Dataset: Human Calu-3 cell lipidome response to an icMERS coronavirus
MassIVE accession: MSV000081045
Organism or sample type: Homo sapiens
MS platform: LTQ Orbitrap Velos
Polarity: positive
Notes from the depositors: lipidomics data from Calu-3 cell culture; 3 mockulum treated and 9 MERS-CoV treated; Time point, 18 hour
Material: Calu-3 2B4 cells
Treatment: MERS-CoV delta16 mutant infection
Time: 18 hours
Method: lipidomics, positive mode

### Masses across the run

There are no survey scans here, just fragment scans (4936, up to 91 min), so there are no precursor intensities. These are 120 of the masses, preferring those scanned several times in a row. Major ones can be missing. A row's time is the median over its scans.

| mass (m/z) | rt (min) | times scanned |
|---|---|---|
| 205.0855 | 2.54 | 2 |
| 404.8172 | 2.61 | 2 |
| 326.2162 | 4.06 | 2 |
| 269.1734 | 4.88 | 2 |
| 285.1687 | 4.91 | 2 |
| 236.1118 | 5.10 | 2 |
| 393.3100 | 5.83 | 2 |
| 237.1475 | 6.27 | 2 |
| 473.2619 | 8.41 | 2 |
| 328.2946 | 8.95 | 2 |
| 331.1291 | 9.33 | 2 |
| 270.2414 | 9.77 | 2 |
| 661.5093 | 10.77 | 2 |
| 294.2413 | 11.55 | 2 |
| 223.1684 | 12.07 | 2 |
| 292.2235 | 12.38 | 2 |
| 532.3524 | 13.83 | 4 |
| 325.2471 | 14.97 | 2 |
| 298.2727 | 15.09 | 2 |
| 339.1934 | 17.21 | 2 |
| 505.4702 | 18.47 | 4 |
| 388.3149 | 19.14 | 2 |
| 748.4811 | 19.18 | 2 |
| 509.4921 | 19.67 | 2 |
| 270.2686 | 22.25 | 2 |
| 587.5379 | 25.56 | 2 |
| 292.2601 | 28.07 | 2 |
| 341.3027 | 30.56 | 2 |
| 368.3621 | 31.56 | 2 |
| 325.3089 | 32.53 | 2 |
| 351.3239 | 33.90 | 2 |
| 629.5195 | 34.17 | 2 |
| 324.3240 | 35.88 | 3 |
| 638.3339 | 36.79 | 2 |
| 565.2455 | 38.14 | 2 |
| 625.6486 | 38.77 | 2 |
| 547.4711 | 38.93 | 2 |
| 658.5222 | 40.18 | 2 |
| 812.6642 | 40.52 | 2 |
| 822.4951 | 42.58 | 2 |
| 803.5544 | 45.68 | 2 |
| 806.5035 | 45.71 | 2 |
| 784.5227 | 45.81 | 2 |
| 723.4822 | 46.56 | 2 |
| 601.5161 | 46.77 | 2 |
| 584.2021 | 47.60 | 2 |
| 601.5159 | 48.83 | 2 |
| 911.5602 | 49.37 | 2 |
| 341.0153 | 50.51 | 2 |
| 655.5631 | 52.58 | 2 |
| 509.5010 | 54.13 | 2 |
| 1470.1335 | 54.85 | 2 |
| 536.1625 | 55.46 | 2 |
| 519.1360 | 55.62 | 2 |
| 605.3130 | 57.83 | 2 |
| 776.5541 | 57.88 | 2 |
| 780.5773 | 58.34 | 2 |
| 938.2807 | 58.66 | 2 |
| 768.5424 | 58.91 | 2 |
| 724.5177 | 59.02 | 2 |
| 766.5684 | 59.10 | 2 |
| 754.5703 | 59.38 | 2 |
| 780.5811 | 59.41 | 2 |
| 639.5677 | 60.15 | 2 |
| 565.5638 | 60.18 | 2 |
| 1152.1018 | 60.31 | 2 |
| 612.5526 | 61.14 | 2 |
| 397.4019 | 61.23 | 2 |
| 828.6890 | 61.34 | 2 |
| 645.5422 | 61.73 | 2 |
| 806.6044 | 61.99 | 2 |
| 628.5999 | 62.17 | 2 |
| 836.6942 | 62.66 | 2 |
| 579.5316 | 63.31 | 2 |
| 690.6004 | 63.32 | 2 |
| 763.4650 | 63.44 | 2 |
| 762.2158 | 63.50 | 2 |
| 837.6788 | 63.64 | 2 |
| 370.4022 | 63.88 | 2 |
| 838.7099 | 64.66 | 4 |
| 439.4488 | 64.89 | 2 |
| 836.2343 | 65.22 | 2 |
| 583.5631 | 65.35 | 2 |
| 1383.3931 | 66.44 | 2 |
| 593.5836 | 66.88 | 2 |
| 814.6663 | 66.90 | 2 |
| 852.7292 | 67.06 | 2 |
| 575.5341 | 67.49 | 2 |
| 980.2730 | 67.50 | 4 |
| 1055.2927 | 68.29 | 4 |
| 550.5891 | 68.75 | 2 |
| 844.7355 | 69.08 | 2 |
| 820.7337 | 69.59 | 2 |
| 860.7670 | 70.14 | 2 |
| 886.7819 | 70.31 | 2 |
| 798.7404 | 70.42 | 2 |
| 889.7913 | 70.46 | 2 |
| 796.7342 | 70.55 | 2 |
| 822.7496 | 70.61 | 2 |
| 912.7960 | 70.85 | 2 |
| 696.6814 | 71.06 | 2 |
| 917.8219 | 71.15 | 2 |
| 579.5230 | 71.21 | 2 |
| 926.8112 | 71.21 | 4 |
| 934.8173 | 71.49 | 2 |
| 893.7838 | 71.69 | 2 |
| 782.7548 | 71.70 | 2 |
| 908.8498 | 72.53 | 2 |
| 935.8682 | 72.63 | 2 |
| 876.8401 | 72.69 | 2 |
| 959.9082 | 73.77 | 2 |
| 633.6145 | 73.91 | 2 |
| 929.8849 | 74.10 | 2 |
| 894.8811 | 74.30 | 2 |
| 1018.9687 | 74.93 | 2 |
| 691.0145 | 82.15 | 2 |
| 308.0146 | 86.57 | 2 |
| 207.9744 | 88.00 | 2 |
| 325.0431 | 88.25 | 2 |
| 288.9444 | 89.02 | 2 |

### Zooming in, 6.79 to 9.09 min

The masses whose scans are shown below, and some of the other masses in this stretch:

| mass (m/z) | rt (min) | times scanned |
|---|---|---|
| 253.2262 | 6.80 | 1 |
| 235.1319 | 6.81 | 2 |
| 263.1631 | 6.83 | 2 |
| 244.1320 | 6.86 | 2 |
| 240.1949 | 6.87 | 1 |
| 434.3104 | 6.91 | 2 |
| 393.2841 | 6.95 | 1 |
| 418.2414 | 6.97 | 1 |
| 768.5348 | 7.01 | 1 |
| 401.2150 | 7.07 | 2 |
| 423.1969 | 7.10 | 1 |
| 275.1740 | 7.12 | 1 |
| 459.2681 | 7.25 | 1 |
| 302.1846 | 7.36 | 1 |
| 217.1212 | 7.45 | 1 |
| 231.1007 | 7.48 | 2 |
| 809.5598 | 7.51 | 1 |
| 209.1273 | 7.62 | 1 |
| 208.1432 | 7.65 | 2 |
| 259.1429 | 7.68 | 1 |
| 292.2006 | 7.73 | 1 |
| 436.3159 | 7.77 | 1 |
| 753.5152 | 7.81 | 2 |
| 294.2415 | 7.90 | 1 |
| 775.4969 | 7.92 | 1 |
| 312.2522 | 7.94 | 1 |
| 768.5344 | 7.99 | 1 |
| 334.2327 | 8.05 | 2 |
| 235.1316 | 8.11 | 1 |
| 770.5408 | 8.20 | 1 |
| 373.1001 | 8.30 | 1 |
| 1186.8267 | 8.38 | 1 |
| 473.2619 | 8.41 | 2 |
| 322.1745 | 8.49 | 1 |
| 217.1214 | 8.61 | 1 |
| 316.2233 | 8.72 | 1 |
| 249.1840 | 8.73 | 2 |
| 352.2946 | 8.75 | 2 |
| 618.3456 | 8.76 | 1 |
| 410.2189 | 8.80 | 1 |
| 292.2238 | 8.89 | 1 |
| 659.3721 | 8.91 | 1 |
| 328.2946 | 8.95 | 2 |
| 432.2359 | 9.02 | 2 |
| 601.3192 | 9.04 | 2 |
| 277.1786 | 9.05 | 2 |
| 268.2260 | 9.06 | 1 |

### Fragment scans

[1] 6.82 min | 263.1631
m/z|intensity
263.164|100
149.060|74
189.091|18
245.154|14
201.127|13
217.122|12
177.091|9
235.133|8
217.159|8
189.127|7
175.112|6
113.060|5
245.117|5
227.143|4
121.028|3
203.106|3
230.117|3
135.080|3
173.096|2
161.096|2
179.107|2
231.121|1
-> Peaks explained: 245.154 C16H21O2+, 201.127 C14H17O+, 189.091 C12H13O2+, 149.060 C9H9O2+. Likely formula C16H22O3 ([M+H]+, ion C16H23O3+).

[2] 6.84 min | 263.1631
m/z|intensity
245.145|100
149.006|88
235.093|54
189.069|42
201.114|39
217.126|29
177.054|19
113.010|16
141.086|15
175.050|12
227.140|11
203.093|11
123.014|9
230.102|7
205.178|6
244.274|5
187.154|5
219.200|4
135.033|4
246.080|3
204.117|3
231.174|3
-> Composition C16H23O3+; not identified further. This scan alone may not settle the call. Some main peaks are unassigned, so the spectrum may be mixed.

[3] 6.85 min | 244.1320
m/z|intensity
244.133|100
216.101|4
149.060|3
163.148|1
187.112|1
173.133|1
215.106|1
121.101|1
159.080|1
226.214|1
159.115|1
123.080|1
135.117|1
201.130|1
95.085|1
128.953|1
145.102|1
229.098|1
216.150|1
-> Fragments: 216.101 C13H14NO2+, 215.106 C14H15O2+, 187.112 C13H15O+, 173.133 C13H17+, 149.060 C9H9O2+, 121.101 C9H13+. Ion formula probably C15H18NO2+.

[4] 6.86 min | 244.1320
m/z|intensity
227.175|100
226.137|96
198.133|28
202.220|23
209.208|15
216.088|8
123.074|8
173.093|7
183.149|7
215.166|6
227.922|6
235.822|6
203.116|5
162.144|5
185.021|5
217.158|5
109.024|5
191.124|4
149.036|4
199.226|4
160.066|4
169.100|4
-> Ion formula probably C15H18NO2+. This scan alone may not settle the call. Some main peaks are unassigned, so the spectrum may be mixed.

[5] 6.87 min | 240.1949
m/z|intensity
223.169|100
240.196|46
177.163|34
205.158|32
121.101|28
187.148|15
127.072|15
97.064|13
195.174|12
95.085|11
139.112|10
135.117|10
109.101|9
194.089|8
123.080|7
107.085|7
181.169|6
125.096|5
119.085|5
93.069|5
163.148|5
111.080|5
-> Fragments: 223.169 C14H23O2+, 205.158 C14H21O+, 177.163 C13H21+. Composition C14H26NO2+; not identified further.

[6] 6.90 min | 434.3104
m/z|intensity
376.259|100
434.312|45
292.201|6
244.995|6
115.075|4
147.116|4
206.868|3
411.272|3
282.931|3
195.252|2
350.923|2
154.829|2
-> Likely formula C23H39N5O3 ([M+H]+, ion C23H40N5O3+). This scan alone may not settle the call.

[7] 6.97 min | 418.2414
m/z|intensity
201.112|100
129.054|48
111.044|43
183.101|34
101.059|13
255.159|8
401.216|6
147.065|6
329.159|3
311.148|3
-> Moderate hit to (AA-BD)2 cylic, O=C1CCCCC(=O)OCCCCOC(=O)CCCCC(=O)OCCCCO1; C20H32O8 as [M+NH4]+. The formula is firmer than the structure.

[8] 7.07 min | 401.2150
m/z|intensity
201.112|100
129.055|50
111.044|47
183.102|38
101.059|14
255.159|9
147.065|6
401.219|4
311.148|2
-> Fragments: 255.159 C14H23O4+, 201.112 C10H17O4+, 183.102 C10H15O3+, 129.055 C6H9O3+, 111.044 C6H7O2+, 101.059 C5H9O2+. Composition C20H33O8+; not identified further. Likely class: Carboxylic acids and derivatives.

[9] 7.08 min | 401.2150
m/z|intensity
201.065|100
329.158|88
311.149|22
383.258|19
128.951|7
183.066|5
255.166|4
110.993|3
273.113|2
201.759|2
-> Composition C20H33O8+; not identified further. This scan alone may not settle the call. Some main peaks are unassigned, so the spectrum may be mixed.

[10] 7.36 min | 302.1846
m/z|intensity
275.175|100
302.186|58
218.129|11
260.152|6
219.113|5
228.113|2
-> Fragments: 275.175 C16H23N2O2+, 219.113 C12H15N2O2+, 218.129 C12H16N3O+. Likely formula C17H23N3O2 ([M+H]+, ion C17H24N3O2+).

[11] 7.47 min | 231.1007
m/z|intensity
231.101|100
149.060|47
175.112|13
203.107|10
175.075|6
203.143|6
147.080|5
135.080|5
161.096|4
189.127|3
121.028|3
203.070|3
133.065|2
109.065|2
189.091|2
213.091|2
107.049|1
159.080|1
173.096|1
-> Assigned ions: 175.112 C12H15O+, 149.060 C9H9O2+. Composition C14H15O3+; not identified further.

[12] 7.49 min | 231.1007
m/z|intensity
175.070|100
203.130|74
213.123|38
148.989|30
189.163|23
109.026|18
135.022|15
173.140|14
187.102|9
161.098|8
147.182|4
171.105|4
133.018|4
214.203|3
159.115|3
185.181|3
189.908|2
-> Composition C14H15O3+; not identified further. This scan alone may not settle the call. Some main peaks are unassigned, so the spectrum may be mixed.

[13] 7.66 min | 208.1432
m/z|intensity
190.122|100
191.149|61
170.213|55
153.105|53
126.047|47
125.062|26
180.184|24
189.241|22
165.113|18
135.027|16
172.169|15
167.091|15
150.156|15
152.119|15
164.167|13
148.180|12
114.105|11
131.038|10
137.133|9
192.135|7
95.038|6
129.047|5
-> Composition C11H18N3O+; not identified further. This scan alone may not settle the call. Some main peaks are unassigned, so the spectrum may be mixed.

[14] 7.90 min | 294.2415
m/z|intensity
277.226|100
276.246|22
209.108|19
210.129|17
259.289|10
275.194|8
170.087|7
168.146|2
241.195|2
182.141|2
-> Composition C18H32NO2+; not identified further. This ion alone may not settle the call. Some main peaks are unassigned, so the spectrum may be mixed.

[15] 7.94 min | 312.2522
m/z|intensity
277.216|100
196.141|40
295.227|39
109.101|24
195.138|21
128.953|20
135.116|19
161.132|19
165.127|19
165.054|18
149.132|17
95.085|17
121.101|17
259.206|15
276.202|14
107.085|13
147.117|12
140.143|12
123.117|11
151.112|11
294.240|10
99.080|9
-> Assigned product ions: 295.227 C18H31O3+, 277.216 C18H29O2+, 195.138 C12H19O2+, 161.132 C12H17+, 135.116 C10H15+, 109.101 C8H13+. Composition C18H34NO3+; not identified further.
Ranked candidates for C18H30O3 [M+NH4]+:
- 8-(5-hexylfuran-2-yl)octanoic acid, CCCCCCc1ccc(CCCCCCCC(=O)O)o1, p=0.08
- something else, p=0.92

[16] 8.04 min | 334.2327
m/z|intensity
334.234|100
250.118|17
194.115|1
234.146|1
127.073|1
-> Composition C18H33NNaO3+; not identified further. This ion alone may not settle the call.

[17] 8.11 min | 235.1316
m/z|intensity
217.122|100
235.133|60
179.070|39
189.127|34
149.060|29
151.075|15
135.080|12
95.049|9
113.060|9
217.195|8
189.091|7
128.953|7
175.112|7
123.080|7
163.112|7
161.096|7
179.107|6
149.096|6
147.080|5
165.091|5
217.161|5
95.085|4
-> Assigned product ions: 217.122 C14H17O2+, 189.127 C13H17O+, 179.070 C10H11O3+. Likely formula C14H18O3 ([M+H]+, ion C14H19O3+).
Ranked candidates for C14H18O3 [M+H]+:
- CCOc1ccc(C2(C(=O)O)CC2(C)C)cc1, p=0.06
- 3-(4-ethoxyphenyl)-4-methylpent-2-enoic acid, CCOc1ccc(C(=CC(=O)O)C(C)C)cc1, p=0.04
- something else, p=0.90

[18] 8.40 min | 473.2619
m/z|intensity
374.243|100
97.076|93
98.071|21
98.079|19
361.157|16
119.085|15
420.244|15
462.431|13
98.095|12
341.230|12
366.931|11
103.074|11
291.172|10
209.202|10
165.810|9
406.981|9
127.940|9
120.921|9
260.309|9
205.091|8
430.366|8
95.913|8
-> Fragments with one fitting formula: 98.071 C4H8N3+, 97.076 C5H9N2+.

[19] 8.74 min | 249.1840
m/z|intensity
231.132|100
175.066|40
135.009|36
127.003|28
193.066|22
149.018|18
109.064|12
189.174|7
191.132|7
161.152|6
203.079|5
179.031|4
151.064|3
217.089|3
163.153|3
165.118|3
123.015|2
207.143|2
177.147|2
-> Ion formula probably C16H25O2+. This scan alone may not settle the call. Some main peaks are unassigned, so the spectrum may be mixed.

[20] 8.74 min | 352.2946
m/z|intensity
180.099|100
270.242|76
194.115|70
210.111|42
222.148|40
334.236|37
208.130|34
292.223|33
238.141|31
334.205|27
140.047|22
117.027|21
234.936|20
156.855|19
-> Ion formula probably C20H38N3O2+. This scan alone may not settle the call.

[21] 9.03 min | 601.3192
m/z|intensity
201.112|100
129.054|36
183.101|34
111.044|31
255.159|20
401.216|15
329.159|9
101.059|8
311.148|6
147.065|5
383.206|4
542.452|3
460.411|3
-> Assigned ions: 401.216 C20H33O8+, 255.159 C14H23O4+, 201.112 C10H17O4+, 183.101 C10H15O3+, 129.054 C6H9O3+, 111.044 C6H7O2+. Likely (AA-BD)3 cyclic, O=C1CCCCC(=O)OCCCCOC(=O)CCCCC(=O)OCCCCOC(=O)CCCCC(=O)OCCCCO1 (C30H48O12, [M+H]+). Likely class: Carboxylic acids and derivatives.
Ranked candidates for C30H48O12 [M+H]+:
- (AA-BD)3 cyclic, O=C1CCCCC(=O)OCCCCOC(=O)CCCCC(=O)OCCCCOC(=O)CCCCC(=O)OCCCCO1, p=0.81
- something else, p=0.19

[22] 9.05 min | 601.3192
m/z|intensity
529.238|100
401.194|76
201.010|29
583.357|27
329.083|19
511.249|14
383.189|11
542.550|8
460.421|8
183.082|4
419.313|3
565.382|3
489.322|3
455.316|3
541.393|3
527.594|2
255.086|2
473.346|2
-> Composition C30H49O12+; not identified further. This scan alone may not settle the call. Some main peaks are unassigned, so the spectrum may be mixed.

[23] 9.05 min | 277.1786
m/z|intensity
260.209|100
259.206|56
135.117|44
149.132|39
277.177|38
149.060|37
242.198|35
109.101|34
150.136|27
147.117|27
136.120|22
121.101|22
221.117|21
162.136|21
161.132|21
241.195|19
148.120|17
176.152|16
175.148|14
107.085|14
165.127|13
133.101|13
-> Likely formula C17H24O3 ([M+H]+, ion C17H25O3+).

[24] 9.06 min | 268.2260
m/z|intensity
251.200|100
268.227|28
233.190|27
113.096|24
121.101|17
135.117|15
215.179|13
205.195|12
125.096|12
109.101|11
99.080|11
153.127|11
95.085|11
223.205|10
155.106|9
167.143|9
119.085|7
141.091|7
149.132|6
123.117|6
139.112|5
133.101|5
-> Fragments: 251.200 C16H27O2+, 233.190 C16H25O+, 215.179 C16H23+, 135.117 C10H15+, 121.101 C9H13+, 113.096 C7H13O+. Composition C16H30NO2+; not identified further.

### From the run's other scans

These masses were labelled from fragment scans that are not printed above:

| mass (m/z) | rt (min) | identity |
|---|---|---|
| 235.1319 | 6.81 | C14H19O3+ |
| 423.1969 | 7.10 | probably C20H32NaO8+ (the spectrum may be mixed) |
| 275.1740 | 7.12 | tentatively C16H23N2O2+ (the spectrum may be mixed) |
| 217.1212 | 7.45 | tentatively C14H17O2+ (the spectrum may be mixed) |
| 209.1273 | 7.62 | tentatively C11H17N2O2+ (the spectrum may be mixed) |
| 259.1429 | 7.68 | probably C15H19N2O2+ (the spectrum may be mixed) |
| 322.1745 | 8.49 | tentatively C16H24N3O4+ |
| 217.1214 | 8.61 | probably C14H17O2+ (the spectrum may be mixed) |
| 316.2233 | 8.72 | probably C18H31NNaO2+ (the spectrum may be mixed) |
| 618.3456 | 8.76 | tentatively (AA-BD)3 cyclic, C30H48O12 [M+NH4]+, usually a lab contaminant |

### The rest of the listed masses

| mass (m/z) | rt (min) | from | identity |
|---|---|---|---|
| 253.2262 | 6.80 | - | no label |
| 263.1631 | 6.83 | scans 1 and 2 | probably C16H22O3 [M+H]+ |
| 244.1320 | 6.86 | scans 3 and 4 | tentatively C15H18NO2+ |
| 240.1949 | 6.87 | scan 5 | C14H26NO2+ |
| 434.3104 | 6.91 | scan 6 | probably C23H39N5O3 [M+H]+ |
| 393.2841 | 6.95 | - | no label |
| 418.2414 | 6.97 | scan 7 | tentatively (AA-BD)2 cylic or an isomer, C20H32O8 [M+NH4]+, usually a lab contaminant |
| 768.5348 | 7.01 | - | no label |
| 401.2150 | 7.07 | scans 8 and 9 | C20H33O8+ |
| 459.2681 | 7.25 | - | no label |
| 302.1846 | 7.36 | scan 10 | probably C17H23N3O2 [M+H]+ |
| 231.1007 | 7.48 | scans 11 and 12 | C14H15O3+ |
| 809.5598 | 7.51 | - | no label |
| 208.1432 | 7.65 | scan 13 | probably C11H18N3O+ (the spectrum may be mixed) |
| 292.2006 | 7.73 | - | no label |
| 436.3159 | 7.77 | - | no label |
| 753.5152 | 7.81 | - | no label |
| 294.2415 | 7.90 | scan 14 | probably C18H32NO2+ (the spectrum may be mixed) |
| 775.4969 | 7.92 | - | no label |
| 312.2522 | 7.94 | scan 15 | C18H34NO3+ |
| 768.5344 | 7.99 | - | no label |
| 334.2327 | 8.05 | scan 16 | probably C18H33NNaO3+ |
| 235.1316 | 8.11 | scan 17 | probably C14H18O3 [M+H]+ |
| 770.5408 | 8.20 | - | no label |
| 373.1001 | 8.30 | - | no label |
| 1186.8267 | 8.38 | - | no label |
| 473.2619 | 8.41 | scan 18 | no label |
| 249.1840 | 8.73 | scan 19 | tentatively C16H25O2+ (the spectrum may be mixed) |
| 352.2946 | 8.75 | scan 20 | tentatively C20H38N3O2+ |
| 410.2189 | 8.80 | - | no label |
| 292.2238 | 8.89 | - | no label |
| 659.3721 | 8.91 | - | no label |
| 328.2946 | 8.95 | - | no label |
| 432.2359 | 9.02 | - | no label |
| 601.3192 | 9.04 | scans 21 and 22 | likely (AA-BD)3 cyclic, C30H48O12 [M+H]+, usually a lab contaminant |
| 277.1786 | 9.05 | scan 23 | probably C17H24O3 [M+H]+ |
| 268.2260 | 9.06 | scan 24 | C16H30NO2+ |